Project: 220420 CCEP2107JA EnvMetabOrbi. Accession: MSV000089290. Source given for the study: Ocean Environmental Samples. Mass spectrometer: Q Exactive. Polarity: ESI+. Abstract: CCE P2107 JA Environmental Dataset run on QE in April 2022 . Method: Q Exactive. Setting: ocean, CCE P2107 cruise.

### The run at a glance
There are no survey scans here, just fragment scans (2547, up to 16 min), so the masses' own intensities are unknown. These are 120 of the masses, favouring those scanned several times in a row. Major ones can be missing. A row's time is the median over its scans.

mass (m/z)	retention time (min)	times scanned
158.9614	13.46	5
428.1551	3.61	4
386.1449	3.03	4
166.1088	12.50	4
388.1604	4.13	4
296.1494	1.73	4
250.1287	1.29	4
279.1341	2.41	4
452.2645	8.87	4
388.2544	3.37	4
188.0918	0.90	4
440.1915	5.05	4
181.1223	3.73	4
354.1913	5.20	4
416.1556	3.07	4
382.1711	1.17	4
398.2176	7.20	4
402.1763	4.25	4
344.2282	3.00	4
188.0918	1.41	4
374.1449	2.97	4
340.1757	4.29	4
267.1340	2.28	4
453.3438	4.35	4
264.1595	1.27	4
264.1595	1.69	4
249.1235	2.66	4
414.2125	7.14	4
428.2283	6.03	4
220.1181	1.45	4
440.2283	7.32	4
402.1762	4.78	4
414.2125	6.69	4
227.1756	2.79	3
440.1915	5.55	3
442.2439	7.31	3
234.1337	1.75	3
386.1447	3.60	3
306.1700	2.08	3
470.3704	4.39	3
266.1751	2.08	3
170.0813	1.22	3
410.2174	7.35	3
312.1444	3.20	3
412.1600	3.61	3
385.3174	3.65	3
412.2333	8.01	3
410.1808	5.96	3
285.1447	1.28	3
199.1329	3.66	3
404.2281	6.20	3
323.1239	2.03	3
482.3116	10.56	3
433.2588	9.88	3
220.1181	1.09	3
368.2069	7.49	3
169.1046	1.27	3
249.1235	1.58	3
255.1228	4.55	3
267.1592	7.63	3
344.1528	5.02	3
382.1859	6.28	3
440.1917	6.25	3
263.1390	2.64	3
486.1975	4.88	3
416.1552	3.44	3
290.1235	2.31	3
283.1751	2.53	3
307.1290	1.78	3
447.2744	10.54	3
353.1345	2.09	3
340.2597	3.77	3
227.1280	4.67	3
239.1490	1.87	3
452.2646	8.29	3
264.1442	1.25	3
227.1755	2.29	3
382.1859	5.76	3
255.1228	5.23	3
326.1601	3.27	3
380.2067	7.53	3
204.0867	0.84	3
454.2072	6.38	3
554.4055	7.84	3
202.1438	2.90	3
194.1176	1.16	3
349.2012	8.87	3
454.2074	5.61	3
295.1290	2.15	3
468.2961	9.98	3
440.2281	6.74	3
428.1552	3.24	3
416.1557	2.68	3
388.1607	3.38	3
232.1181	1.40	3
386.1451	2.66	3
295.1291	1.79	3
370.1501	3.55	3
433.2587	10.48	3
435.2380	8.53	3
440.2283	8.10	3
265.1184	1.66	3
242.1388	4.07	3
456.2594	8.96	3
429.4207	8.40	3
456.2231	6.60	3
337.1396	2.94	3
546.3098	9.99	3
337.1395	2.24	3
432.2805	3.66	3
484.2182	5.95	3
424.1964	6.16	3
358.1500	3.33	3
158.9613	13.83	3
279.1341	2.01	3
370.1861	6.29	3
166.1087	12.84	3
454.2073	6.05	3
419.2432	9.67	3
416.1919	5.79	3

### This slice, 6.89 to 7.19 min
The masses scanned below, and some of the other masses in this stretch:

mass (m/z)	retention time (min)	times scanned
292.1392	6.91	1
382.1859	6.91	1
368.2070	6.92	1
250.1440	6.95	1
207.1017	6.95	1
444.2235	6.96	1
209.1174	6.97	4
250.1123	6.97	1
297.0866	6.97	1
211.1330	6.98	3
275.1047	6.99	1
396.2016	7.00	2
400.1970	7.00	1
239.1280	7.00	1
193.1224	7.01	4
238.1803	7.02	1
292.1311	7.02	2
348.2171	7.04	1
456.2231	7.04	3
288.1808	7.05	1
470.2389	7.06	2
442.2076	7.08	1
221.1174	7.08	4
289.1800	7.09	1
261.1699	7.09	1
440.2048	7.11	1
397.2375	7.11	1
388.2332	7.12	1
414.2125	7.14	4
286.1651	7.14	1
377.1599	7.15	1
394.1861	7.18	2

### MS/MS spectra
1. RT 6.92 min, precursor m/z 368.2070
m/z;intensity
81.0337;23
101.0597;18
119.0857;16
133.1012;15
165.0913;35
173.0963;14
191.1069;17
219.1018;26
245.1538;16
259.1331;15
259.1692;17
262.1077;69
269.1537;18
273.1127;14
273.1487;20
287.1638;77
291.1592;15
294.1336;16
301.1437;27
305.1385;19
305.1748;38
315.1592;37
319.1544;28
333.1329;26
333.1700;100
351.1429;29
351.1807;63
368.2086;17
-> C19H30NO6+; most likely C19H26O6 as [M+NH4]+. No structure assigned.
Annotated peaks: 81.0337 C5H5O+; 101.0597 C5H9O2+; 119.0857 C9H11+; 165.0913 C10H13O2+; 173.0963 C12H13O+ (C7H17NO5 lost); 191.1069 C12H15O2+ (C7H15NO4 lost); 219.1018 C13H15O3+ (C6H15NO3 lost); 245.1538 C16H21O2+ (C3H9NO4 lost); 259.1331 C16H19O3+; 259.1692 C17H23O2+ (C2H7NO4 lost); 269.1537 C18H21O2+; 273.1127 C16H17O4+; 273.1487 C17H21O3+; 287.1638 C18H23O3+; 291.1592 C17H23O4+ (C2H7NO2 lost); 294.1336 C15H20NO5+ (C4H10O lost); 301.1437 C18H21O4+; 305.1385 C17H21O5+; 305.1748 C18H25O4+ (CH5NO2 lost); 315.1592 C19H23O4+ (2 H2O + NH3 lost); 319.1544 C18H23O5+; 333.1700 C19H25O5+ (H2O + NH3 lost); 351.1807 C19H27O6+ (NH3 lost); 368.2086 C19H30NO6+ precursor

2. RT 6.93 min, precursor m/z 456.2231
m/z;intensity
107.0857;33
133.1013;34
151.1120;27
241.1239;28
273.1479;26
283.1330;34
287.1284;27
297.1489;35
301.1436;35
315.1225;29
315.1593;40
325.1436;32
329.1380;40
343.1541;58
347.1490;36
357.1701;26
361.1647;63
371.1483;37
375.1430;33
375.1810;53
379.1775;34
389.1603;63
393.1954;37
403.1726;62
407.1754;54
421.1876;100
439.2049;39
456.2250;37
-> C22H34NO9+; most likely C22H30O9 as [M+NH4]+. No structure assigned.
Annotated peaks: 107.0857 C8H11+; 151.1120 C10H15O+; 273.1479 C17H21O3+ (C5H13NO6 lost); 297.1489 C19H21O3+; 315.1593 C19H23O4+; 325.1436 C20H21O4+; 329.1380 C19H21O5+; 343.1541 C20H23O5+; 347.1490 C19H23O6+; 357.1701 C21H25O5+; 361.1647 C20H25O6+; 371.1483 C21H23O6+; 375.1810 C21H27O6+; 389.1603 C21H25O7+; 456.2250 C22H34NO9+ precursor

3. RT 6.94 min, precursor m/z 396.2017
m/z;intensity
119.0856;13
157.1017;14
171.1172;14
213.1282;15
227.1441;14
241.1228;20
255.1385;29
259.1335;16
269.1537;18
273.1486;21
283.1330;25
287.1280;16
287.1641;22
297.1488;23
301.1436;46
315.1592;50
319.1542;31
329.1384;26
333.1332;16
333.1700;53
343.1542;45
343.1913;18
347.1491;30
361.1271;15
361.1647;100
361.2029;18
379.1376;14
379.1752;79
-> C20H30NO7+; most likely C20H26O7 as [M+NH4]+. No structure assigned.
Annotated peaks: 119.0856 C9H11+; 157.1017 C12H13+; 171.1172 C13H15+; 213.1282 C15H17O+ (C5H13NO6 lost); 227.1441 C16H19O+ (C4H11NO6 lost); 255.1385 C17H19O2+; 259.1335 C16H19O3+ (C4H11NO4 lost); 269.1537 C18H21O2+; 273.1486 C17H21O3+ (C3H9NO4 lost); 283.1330 C18H19O3+; 287.1280 C17H19O4+; 287.1641 C18H23O3+ (C2H7NO4 lost); 297.1488 C19H21O3+; 301.1436 C18H21O4+; 315.1592 C19H23O4+; 319.1542 C18H23O5+ (C2H7NO2 lost); 329.1384 C19H21O5+; 333.1332 C18H21O6+; 333.1700 C19H25O5+ (CH5NO2 lost); 343.1542 C20H23O5+ (2 H2O + NH3 lost); 347.1491 C19H23O6+; 361.1647 C20H25O6+ (H2O + NH3 lost); 379.1752 C20H27O7+ (NH3 lost)

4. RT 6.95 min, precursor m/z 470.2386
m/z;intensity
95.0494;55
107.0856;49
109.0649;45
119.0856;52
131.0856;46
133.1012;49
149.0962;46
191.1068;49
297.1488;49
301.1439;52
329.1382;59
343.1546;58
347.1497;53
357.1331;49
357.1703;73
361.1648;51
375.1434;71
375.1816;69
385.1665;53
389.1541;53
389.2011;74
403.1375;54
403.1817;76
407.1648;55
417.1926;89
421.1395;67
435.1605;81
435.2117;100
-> C23H36NO9+; most likely C23H32O9 as [M+NH4]+. No structure assigned.

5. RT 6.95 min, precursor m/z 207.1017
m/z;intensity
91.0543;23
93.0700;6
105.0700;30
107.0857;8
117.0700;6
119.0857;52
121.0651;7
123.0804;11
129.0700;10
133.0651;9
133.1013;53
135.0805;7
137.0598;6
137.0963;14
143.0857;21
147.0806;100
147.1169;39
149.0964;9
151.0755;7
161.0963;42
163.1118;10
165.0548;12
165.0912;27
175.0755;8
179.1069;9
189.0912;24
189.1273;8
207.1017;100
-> Composition C12H15O3+; not identified further. May be an in-source fragment.
Annotated peaks: 91.0543 C7H7+ (C5H8O3 lost); 93.0700 C7H9+ (C5H6O3 lost); 105.0700 C8H9+ (C4H6O3 lost); 107.0857 C8H11+ (C4H4O3 lost); 117.0700 C9H9+ (C3H6O3 lost); 119.0857 C9H11+ (C3H4O3 lost); 121.0651 C8H9O+ (C4H6O2 lost); 123.0804 C8H11O+ (C4H4O2 lost); 129.0700 C10H9+ (C2H6O3 lost); 133.0651 C9H9O+ (C3H6O2 lost); 135.0805 C9H11O+ (C3H4O2 lost); 137.0598 C8H9O2+ (C4H6O lost); 137.0963 C9H13O+ (C3H2O2 lost); 143.0857 C11H11+ (CH2O2 + H2O lost); 147.0806 C10H11O+ (C2H4O2 lost); 151.0755 C9H11O2+ (C3H4O lost); 161.0963 C11H13O+ (CH2O2 lost); 163.1118 C11H15O+ (CO2 lost); 165.0548 C9H9O3+ (C3H6 lost); 165.0912 C10H13O2+ (C2H2O lost); 175.0755 C11H11O2+ (CH4O lost); 179.1069 C11H15O2+ (CO lost); 189.0912 C12H13O2+ (H2O lost); 207.1017 C12H15O3+ precursor

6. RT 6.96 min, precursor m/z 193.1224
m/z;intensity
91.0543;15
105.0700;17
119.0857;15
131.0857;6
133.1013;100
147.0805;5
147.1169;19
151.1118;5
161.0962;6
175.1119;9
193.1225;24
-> Composition C12H17O2+; not identified further.
Annotated peaks: 91.0543 C7H7+ (C5H10O2 lost); 105.0700 C8H9+ (C4H8O2 lost); 119.0857 C9H11+ (C3H6O2 lost); 147.0805 C10H11O+ (C2H6O lost); 147.1169 C11H15+ (CH2O2 lost); 151.1118 C10H15O+ (C2H2O lost); 161.0962 C11H13O+ (CH4O lost); 175.1119 C12H15O+ (H2O lost); 193.1225 C12H17O2+ precursor

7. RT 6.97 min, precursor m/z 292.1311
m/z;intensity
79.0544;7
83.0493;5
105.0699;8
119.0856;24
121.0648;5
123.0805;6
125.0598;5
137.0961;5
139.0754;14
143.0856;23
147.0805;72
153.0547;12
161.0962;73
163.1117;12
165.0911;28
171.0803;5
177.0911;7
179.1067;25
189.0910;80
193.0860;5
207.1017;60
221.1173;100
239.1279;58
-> Tentative formulas, best first: C12H23NO5P+ 0.70. The first would be C12H22NO5P as [M+H]+. If C12H23NO5P+: fragments: 189.0910 C12H13O2+, 179.1067 C11H15O2+, 177.0911 C11H13O2+, 165.0911 C10H13O2+, 163.1117 C11H15O+, 161.0962 C11H13O+, 147.0805 C10H11O+, 143.0856 C11H11+, 139.0754 C8H11O2+, 137.0961 C9H13O+, 125.0598 C7H9O2+, 123.0805 C8H11O+, 121.0648 C8H9O+, 119.0856 C9H11+, 105.0699 C8H9+, 83.0493 C5H7O+, 79.0544 C6H7+.

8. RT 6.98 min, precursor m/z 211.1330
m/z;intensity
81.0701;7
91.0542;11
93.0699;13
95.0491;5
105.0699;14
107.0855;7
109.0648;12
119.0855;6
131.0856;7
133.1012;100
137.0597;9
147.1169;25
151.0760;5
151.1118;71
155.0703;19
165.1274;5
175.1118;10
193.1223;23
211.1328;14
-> Neutral formula C12H18O3 ([M+H]+); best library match Jasmonic acid, SMILES CCC=CCC1C(=O)CCC1CC(=O)O. Class: Fatty Acyls.
Annotated peaks: 81.0701 C6H9+ (C6H10O3 lost); 91.0542 C7H7+ (C5H12O3 lost); 93.0699 C7H9+ (C5H10O3 lost); 95.0491 C6H7O+ (C6H12O2 lost); 105.0699 C8H9+ (C4H10O3 lost); 107.0855 C8H11+ (C4H8O3 lost); 109.0648 C7H9O+ (C5H10O2 lost); 119.0855 C9H11+ (C3H8O3 lost); 137.0597 C8H9O2+ (C4H10O lost); 147.1169 C11H15+ (CH2O2 + H2O lost); 151.0760 C9H11O2+ (C3H8O lost); 151.1118 C10H15O+ (C2H4O2 lost); 155.0703 C8H11O3+ (C4H8 lost); 165.1274 C11H17O+ (CH2O2 lost); 175.1118 C12H15O+ (2 H2O lost); 193.1223 C12H17O2+ (H2O lost); 211.1328 C12H19O3+ precursor

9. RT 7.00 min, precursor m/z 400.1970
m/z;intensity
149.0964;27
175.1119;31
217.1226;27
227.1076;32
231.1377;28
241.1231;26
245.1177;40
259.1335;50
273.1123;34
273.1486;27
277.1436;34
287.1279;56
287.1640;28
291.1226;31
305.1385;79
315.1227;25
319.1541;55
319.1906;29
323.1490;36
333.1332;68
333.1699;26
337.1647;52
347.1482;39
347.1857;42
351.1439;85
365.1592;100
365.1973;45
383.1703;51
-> C19H30NO8+; most likely C19H26O8 as [M+NH4]+. No structure assigned.
Annotated peaks: 175.1119 C12H15O+; 217.1226 C14H17O2+ (C5H13NO6 lost); 231.1377 C15H19O2+ (C4H11NO6 lost); 241.1231 C16H17O2+; 259.1335 C16H19O3+; 273.1123 C16H17O4+; 273.1486 C17H21O3+; 277.1436 C16H21O4+ (C3H9NO4 lost); 287.1279 C17H19O4+; 287.1640 C18H23O3+; 291.1226 C16H19O5+; 305.1385 C17H21O5+; 315.1227 C18H19O5+; 319.1541 C18H23O5+; 323.1490 C17H23O6+ (C2H7NO2 lost); 333.1332 C18H21O6+; 337.1647 C18H25O6+ (CH5NO2 lost); 347.1482 C19H23O6+ (2 H2O + NH3 lost); 351.1439 C18H23O7+; 365.1592 C19H25O7+ (H2O + NH3 lost); 383.1703 C19H27O8+ (NH3 lost)

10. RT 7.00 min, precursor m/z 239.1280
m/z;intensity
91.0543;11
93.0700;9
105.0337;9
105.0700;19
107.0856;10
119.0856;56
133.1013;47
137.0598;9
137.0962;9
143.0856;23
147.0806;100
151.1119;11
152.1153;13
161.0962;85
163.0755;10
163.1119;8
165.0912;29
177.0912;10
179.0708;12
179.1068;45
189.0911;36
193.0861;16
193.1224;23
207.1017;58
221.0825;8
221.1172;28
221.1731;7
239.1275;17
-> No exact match. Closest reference: Methyl jasmonate, CCC=CCC1C(=O)CCC1CC(=O)OC ([M+H]+ 225.1485), shifted by +13.9793 (+O -H2). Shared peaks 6, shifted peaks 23. Ion C13H19O4+, neutral C13H18O4. The scaffold is a hypothesis.
Annotated peaks: 91.0543 C7H7+ (C6H12O4 lost); 93.0700 C7H9+ (C6H10O4 lost); 105.0337 C7H5O+ (C6H14O3 lost); 105.0700 C8H9+ (C5H10O4 lost); 107.0856 C8H11+ (C5H8O4 lost); 119.0856 C9H11+ (C4H8O4 lost); 137.0598 C8H9O2+ (C5H10O2 lost); 137.0962 C9H13O+ (C4H6O3 lost); 147.0806 C10H11O+ (C3H8O3 lost); 151.1119 C10H15O+ (C3H4O3 lost); 161.0962 C11H13O+ (C2H6O3 lost); 163.0755 C10H11O2+ (C3H8O2 lost); 163.1119 C11H15O+ (C2H4O3 lost); 165.0912 C10H13O2+ (C3H6O2 lost); 179.0708 C10H11O3+ (C3H8O lost); 179.1068 C11H15O2+ (C2H4O2 lost); 189.0911 C12H13O2+; 193.1224 C12H17O2+ (CH2O2 lost); 207.1017 C12H15O3+ (CH4O lost); 221.1172 C13H17O3+ (H2O lost); 239.1275 C13H19O4+ precursor

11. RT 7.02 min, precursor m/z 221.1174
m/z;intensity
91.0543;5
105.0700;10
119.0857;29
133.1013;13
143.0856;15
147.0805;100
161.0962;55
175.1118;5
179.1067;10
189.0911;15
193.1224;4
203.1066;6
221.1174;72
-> Composition C13H17O3+; not identified further.
Annotated peaks: 91.0543 C7H7+ (C6H10O3 lost); 105.0700 C8H9+ (C5H8O3 lost); 119.0857 C9H11+ (C4H6O3 lost); 143.0856 C11H11+ (C2H6O3 lost); 147.0805 C10H11O+ (C3H6O2 lost); 161.0962 C11H13O+ (C2H4O2 lost); 175.1118 C12H15O+ (CH2O2 lost); 179.1067 C11H15O2+ (C2H2O lost); 189.0911 C12H13O2+ (CH4O lost); 193.1224 C12H17O2+ (CO lost); 203.1066 C13H15O2+ (H2O lost); 221.1174 C13H17O3+ precursor

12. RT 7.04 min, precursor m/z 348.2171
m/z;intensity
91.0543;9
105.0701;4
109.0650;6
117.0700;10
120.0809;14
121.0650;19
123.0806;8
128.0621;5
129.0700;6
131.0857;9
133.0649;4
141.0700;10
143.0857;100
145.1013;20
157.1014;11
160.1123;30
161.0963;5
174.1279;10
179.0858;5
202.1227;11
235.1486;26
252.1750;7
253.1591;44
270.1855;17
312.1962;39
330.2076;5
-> Composition C20H30NO4+; not identified further.
Annotated peaks: 91.0543 C7H7+; 105.0701 C8H9+; 109.0650 C7H9O+; 117.0700 C9H9+; 120.0809 C8H10N+; 121.0650 C8H9O+; 123.0806 C8H11O+; 129.0700 C10H9+; 133.0649 C9H9O+; 141.0700 C11H9+; 143.0857 C11H11+; 157.1014 C12H13+ (C8H17NO4 lost); 160.1123 C11H14N+ (C9H16O4 lost); 161.0963 C11H13O+ (C9H17NO3 lost); 174.1279 C12H16N+ (C8H14O4 lost); 179.0858 C14H11+; 202.1227 C13H16NO+ (C7H14O3 lost); 235.1486 C18H19+; 252.1750 C18H22N+; 253.1591 C18H21O+; 270.1855 C18H24NO+ (C2H6O3 lost); 312.1962 C20H26NO2+ (2 H2O lost); 330.2076 C20H28NO3+ (H2O lost)

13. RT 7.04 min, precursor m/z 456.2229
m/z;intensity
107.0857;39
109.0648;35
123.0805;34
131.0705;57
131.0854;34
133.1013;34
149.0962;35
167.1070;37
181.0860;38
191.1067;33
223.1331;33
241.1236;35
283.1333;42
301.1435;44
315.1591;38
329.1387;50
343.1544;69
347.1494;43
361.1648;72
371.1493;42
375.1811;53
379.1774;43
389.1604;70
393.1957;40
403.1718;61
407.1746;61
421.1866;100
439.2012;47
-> C22H34NO9+; most likely C22H30O9 as [M+NH4]+. No structure assigned.
Annotated peaks: 107.0857 C8H11+; 109.0648 C7H9O+; 123.0805 C8H11O+; 131.0705 C6H11O3+; 167.1070 C10H15O2+; 181.0860 C10H13O3+; 191.1067 C12H15O2+; 223.1331 C13H19O3+; 315.1591 C19H23O4+; 329.1387 C19H21O5+; 343.1544 C20H23O5+; 347.1494 C19H23O6+; 361.1648 C20H25O6+; 371.1493 C21H23O6+; 375.1811 C21H27O6+; 389.1604 C21H25O7+; 421.1866 C22H29O8+ (H2O + NH3 lost)

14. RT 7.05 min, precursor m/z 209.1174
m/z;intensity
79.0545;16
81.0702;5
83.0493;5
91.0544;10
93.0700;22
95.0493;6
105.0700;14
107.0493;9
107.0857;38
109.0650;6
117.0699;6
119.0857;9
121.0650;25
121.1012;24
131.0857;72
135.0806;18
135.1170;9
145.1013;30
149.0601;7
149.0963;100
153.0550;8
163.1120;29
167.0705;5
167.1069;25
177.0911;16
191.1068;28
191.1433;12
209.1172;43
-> Composition C12H17O3+; not identified further.
Annotated peaks: 79.0545 C6H7+ (C6H10O3 lost); 81.0702 C6H9+ (C6H8O3 lost); 83.0493 C5H7O+ (C7H10O2 lost); 91.0544 C7H7+ (C5H10O3 lost); 93.0700 C7H9+ (C5H8O3 lost); 95.0493 C6H7O+ (C6H10O2 lost); 105.0700 C8H9+ (C4H8O3 lost); 107.0493 C7H7O+ (C5H10O2 lost); 107.0857 C8H11+ (C4H6O3 lost); 109.0650 C7H9O+ (C5H8O2 lost); 117.0699 C9H9+ (C3H8O3 lost); 119.0857 C9H11+ (C3H6O3 lost); 121.0650 C8H9O+ (C4H8O2 lost); 121.1012 C9H13+ (C3H4O3 lost); 135.0806 C9H11O+ (C3H6O2 lost); 135.1170 C10H15+ (C2H2O3 lost); 149.0601 C9H9O2+ (C3H8O lost); 153.0550 C8H9O3+ (C4H8 lost); 163.1120 C11H15O+ (CH2O2 lost); 167.0705 C9H11O3+ (C3H6 lost); 167.1069 C10H15O2+ (C2H2O lost); 177.0911 C11H13O2+ (CH4O lost); 191.1068 C12H15O2+ (H2O lost); 209.1172 C12H17O3+ precursor

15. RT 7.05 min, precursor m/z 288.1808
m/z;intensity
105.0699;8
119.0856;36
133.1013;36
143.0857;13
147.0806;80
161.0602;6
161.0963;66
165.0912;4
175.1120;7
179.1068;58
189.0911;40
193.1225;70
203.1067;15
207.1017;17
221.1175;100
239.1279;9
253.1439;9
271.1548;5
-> Composition C14H26NO5+; not identified further.
Annotated peaks: 105.0699 C8H9+; 119.0856 C9H11+; 143.0857 C11H11+; 147.0806 C10H11O+; 161.0963 C11H13O+; 175.1120 C12H15O+; 179.1068 C11H15O2+; 189.0911 C12H13O2+; 193.1225 C12H17O2+; 203.1067 C13H15O2+; 207.1017 C12H15O3+; 221.1175 C13H17O3+; 239.1279 C13H19O4+; 253.1439 C14H21O4+ (H2O + NH3 lost); 271.1548 C14H23O5+ (NH3 lost)

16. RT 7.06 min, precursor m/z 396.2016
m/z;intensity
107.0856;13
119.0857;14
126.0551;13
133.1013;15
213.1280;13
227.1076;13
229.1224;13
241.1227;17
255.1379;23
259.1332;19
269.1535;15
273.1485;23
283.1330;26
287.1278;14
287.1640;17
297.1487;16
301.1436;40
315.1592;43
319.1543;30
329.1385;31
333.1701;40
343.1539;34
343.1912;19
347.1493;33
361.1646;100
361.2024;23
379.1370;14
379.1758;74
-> C20H30NO7+; most likely C20H26O7 as [M+NH4]+. No structure assigned.
Annotated peaks: 107.0856 C8H11+; 119.0857 C9H11+; 213.1280 C15H17O+ (C5H13NO6 lost); 229.1224 C15H17O2+ (C5H13NO5 lost); 255.1379 C17H19O2+; 259.1332 C16H19O3+ (C4H11NO4 lost); 269.1535 C18H21O2+; 273.1485 C17H21O3+ (C3H9NO4 lost); 283.1330 C18H19O3+; 287.1278 C17H19O4+; 287.1640 C18H23O3+ (C2H7NO4 lost); 297.1487 C19H21O3+; 301.1436 C18H21O4+; 315.1592 C19H23O4+; 319.1543 C18H23O5+ (C2H7NO2 lost); 329.1385 C19H21O5+; 333.1701 C19H25O5+ (CH5NO2 lost); 343.1539 C20H23O5+ (2 H2O + NH3 lost); 347.1493 C19H23O6+; 361.1646 C20H25O6+ (H2O + NH3 lost); 379.1758 C20H27O7+ (NH3 lost)

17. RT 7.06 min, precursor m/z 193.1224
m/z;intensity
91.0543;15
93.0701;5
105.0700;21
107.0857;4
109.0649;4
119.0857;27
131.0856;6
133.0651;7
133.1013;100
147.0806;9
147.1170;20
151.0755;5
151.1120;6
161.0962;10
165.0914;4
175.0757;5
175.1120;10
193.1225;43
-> Composition C12H17O2+; not identified further.
Annotated peaks: 91.0543 C7H7+ (C5H10O2 lost); 93.0701 C7H9+ (C5H8O2 lost); 105.0700 C8H9+ (C4H8O2 lost); 107.0857 C8H11+ (C4H6O2 lost); 109.0649 C7H9O+ (C5H8O lost); 119.0857 C9H11+ (C3H6O2 lost); 133.0651 C9H9O+ (C3H8O lost); 147.0806 C10H11O+ (C2H6O lost); 147.1170 C11H15+ (CH2O2 lost); 151.0755 C9H11O2+ (C3H6 lost); 151.1120 C10H15O+ (C2H2O lost); 161.0962 C11H13O+ (CH4O lost); 165.0914 C10H13O2+ (C2H4 lost); 175.1120 C12H15O+ (H2O lost); 193.1225 C12H17O2+ precursor

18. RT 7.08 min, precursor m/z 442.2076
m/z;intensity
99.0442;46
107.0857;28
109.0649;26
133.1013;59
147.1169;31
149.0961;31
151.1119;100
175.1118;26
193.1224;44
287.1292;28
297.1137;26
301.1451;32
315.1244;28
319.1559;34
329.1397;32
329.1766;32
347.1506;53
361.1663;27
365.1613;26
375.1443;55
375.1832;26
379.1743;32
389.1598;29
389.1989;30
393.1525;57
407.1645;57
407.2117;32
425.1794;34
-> C21H32NO9+; most likely C21H28O9 as [M+NH4]+. No structure assigned.
Annotated peaks: 99.0442 C5H7O2+; 107.0857 C8H11+; 109.0649 C7H9O+; 147.1169 C11H15+; 151.1119 C10H15O+; 175.1118 C12H15O+; 193.1224 C12H17O2+; 375.1443 C20H23O7+; 389.1598 C21H25O7+ (2 H2O + NH3 lost)

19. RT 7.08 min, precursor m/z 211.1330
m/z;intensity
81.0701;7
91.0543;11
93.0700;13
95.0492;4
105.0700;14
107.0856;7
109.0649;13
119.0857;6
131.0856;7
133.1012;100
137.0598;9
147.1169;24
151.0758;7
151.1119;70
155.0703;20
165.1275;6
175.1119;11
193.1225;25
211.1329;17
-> [M+H]+, C12H18O3, CCC=CCC1C(=O)CCC1CC(=O)O, Jasmonic acid [level 2] Stereochemistry is not determined. Class: Fatty Acyls.
Annotated peaks: 81.0701 C6H9+ (C6H10O3 lost); 91.0543 C7H7+ (C5H12O3 lost); 93.0700 C7H9+ (C5H10O3 lost); 95.0492 C6H7O+ (C6H12O2 lost); 105.0700 C8H9+ (C4H10O3 lost); 107.0856 C8H11+ (C4H8O3 lost); 109.0649 C7H9O+ (C5H10O2 lost); 119.0857 C9H11+ (C3H8O3 lost); 137.0598 C8H9O2+ (C4H10O lost); 147.1169 C11H15+ (CH2O2 + H2O lost); 151.0758 C9H11O2+ (C3H8O lost); 151.1119 C10H15O+ (C2H4O2 lost); 155.0703 C8H11O3+ (C4H8 lost); 165.1275 C11H17O+ (CH2O2 lost); 175.1119 C12H15O+ (2 H2O lost); 193.1225 C12H17O2+ (H2O lost); 211.1329 C12H19O3+ precursor

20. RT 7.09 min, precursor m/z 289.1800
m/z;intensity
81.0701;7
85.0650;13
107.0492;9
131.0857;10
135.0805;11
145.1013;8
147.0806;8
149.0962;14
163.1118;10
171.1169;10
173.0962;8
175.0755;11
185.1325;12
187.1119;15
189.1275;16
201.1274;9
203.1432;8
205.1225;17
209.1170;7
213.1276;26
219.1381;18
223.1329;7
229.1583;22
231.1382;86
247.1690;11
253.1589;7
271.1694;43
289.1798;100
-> Composition C18H25O3+; not identified further.
Annotated peaks: 81.0701 C6H9+; 85.0650 C5H9O+; 107.0492 C7H7O+ (C11H18O2 lost); 135.0805 C9H11O+ (C9H14O2 lost); 147.0806 C10H11O+ (C8H14O2 lost); 163.1118 C11H15O+ (C7H10O2 lost); 171.1169 C13H15+ (C5H10O3 lost); 173.0962 C12H13O+ (C6H12O2 lost); 175.0755 C11H11O2+ (C7H14O lost); 185.1325 C14H17+ (C4H8O3 lost); 187.1119 C13H15O+ (C5H10O2 lost); 189.1275 C13H17O+ (C5H8O2 lost); 201.1274 C14H17O+ (C4H8O2 lost); 203.1432 C14H19O+ (C4H6O2 lost); 205.1225 C13H17O2+ (C5H8O lost); 209.1170 C12H17O3+ (C6H8 lost); 213.1276 C15H17O+ (C3H8O2 lost); 219.1381 C14H19O2+ (C4H6O lost); 223.1329 C13H19O3+ (C5H6 lost); 229.1583 C16H21O+ (C2H4O2 lost); 231.1382 C15H19O2+ (C3H6O lost); 247.1690 C16H23O2+ (C2H2O lost); 253.1589 C18H21O+ (2 H2O lost); 271.1694 C18H23O2+ (H2O lost); 289.1798 C18H25O3+ precursor

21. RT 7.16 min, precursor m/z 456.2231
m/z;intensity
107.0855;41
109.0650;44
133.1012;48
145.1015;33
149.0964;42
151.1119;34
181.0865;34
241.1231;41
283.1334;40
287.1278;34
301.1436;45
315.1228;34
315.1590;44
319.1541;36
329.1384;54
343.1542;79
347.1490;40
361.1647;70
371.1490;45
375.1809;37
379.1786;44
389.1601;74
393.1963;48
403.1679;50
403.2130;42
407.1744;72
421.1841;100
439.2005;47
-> C22H34NO9+; most likely C22H30O9 as [M+NH4]+. No structure assigned.
Annotated peaks: 107.0855 C8H11+; 109.0650 C7H9O+; 151.1119 C10H15O+; 181.0865 C10H13O3+; 241.1231 C16H17O2+; 315.1590 C19H23O4+; 319.1541 C18H23O5+ (C4H11NO4 lost); 329.1384 C19H21O5+; 343.1542 C20H23O5+; 347.1490 C19H23O6+; 361.1647 C20H25O6+; 371.1490 C21H23O6+; 375.1809 C21H27O6+; 389.1601 C21H25O7+

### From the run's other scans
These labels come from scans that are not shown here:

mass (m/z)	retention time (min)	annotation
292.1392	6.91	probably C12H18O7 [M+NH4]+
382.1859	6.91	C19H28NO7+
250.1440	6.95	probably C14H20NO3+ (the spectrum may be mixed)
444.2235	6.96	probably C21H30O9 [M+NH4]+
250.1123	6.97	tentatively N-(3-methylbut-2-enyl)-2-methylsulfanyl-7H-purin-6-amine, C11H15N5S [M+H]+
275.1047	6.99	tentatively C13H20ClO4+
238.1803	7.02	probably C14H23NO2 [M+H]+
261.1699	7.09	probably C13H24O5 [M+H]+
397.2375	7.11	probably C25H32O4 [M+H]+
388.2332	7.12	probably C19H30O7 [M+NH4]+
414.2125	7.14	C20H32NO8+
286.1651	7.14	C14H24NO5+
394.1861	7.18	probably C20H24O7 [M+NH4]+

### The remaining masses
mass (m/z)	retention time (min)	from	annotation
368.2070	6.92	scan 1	probably C19H26O6 [M+NH4]+
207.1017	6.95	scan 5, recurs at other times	C12H15O3+ (perhaps background, or a peak's tail)
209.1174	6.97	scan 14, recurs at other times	C12H17O3+ (perhaps background, or a peak's tail)
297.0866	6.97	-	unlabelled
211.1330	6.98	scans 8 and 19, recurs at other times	putatively Jasmonic acid, C12H18O3 [M+H]+ (perhaps background, or a peak's tail)
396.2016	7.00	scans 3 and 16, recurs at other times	probably C20H26O7 [M+NH4]+ (perhaps background, or a peak's tail)
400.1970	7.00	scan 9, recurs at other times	probably C19H26O8 [M+NH4]+ (perhaps background, or a peak's tail)
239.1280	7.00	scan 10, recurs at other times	probably C13H18O4 [M+H]+ (perhaps background, or a peak's tail)
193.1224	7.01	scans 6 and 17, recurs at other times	C12H17O2+ (perhaps background, or a peak's tail)
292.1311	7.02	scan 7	unlabelled
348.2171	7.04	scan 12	C20H30NO4+
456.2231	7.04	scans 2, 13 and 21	probably C22H30O9 [M+NH4]+
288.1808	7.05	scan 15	C14H26NO5+
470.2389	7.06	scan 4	probably C23H32O9 [M+NH4]+
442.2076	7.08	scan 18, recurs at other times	probably C21H28O9 [M+NH4]+ (perhaps background, or a peak's tail)
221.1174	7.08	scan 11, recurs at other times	C13H17O3+ (perhaps background, or a peak's tail)
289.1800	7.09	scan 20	C18H25O3+
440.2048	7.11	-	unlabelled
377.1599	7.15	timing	probably [M+H]+ of the molecule that gives 394.1861 (C20H24O7)

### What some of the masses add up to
- At 7.18 min, 2 masses probably come from one molecule, C20H24O7: 394.1861 [M+NH4]+ and 377.1599 [M+H]+.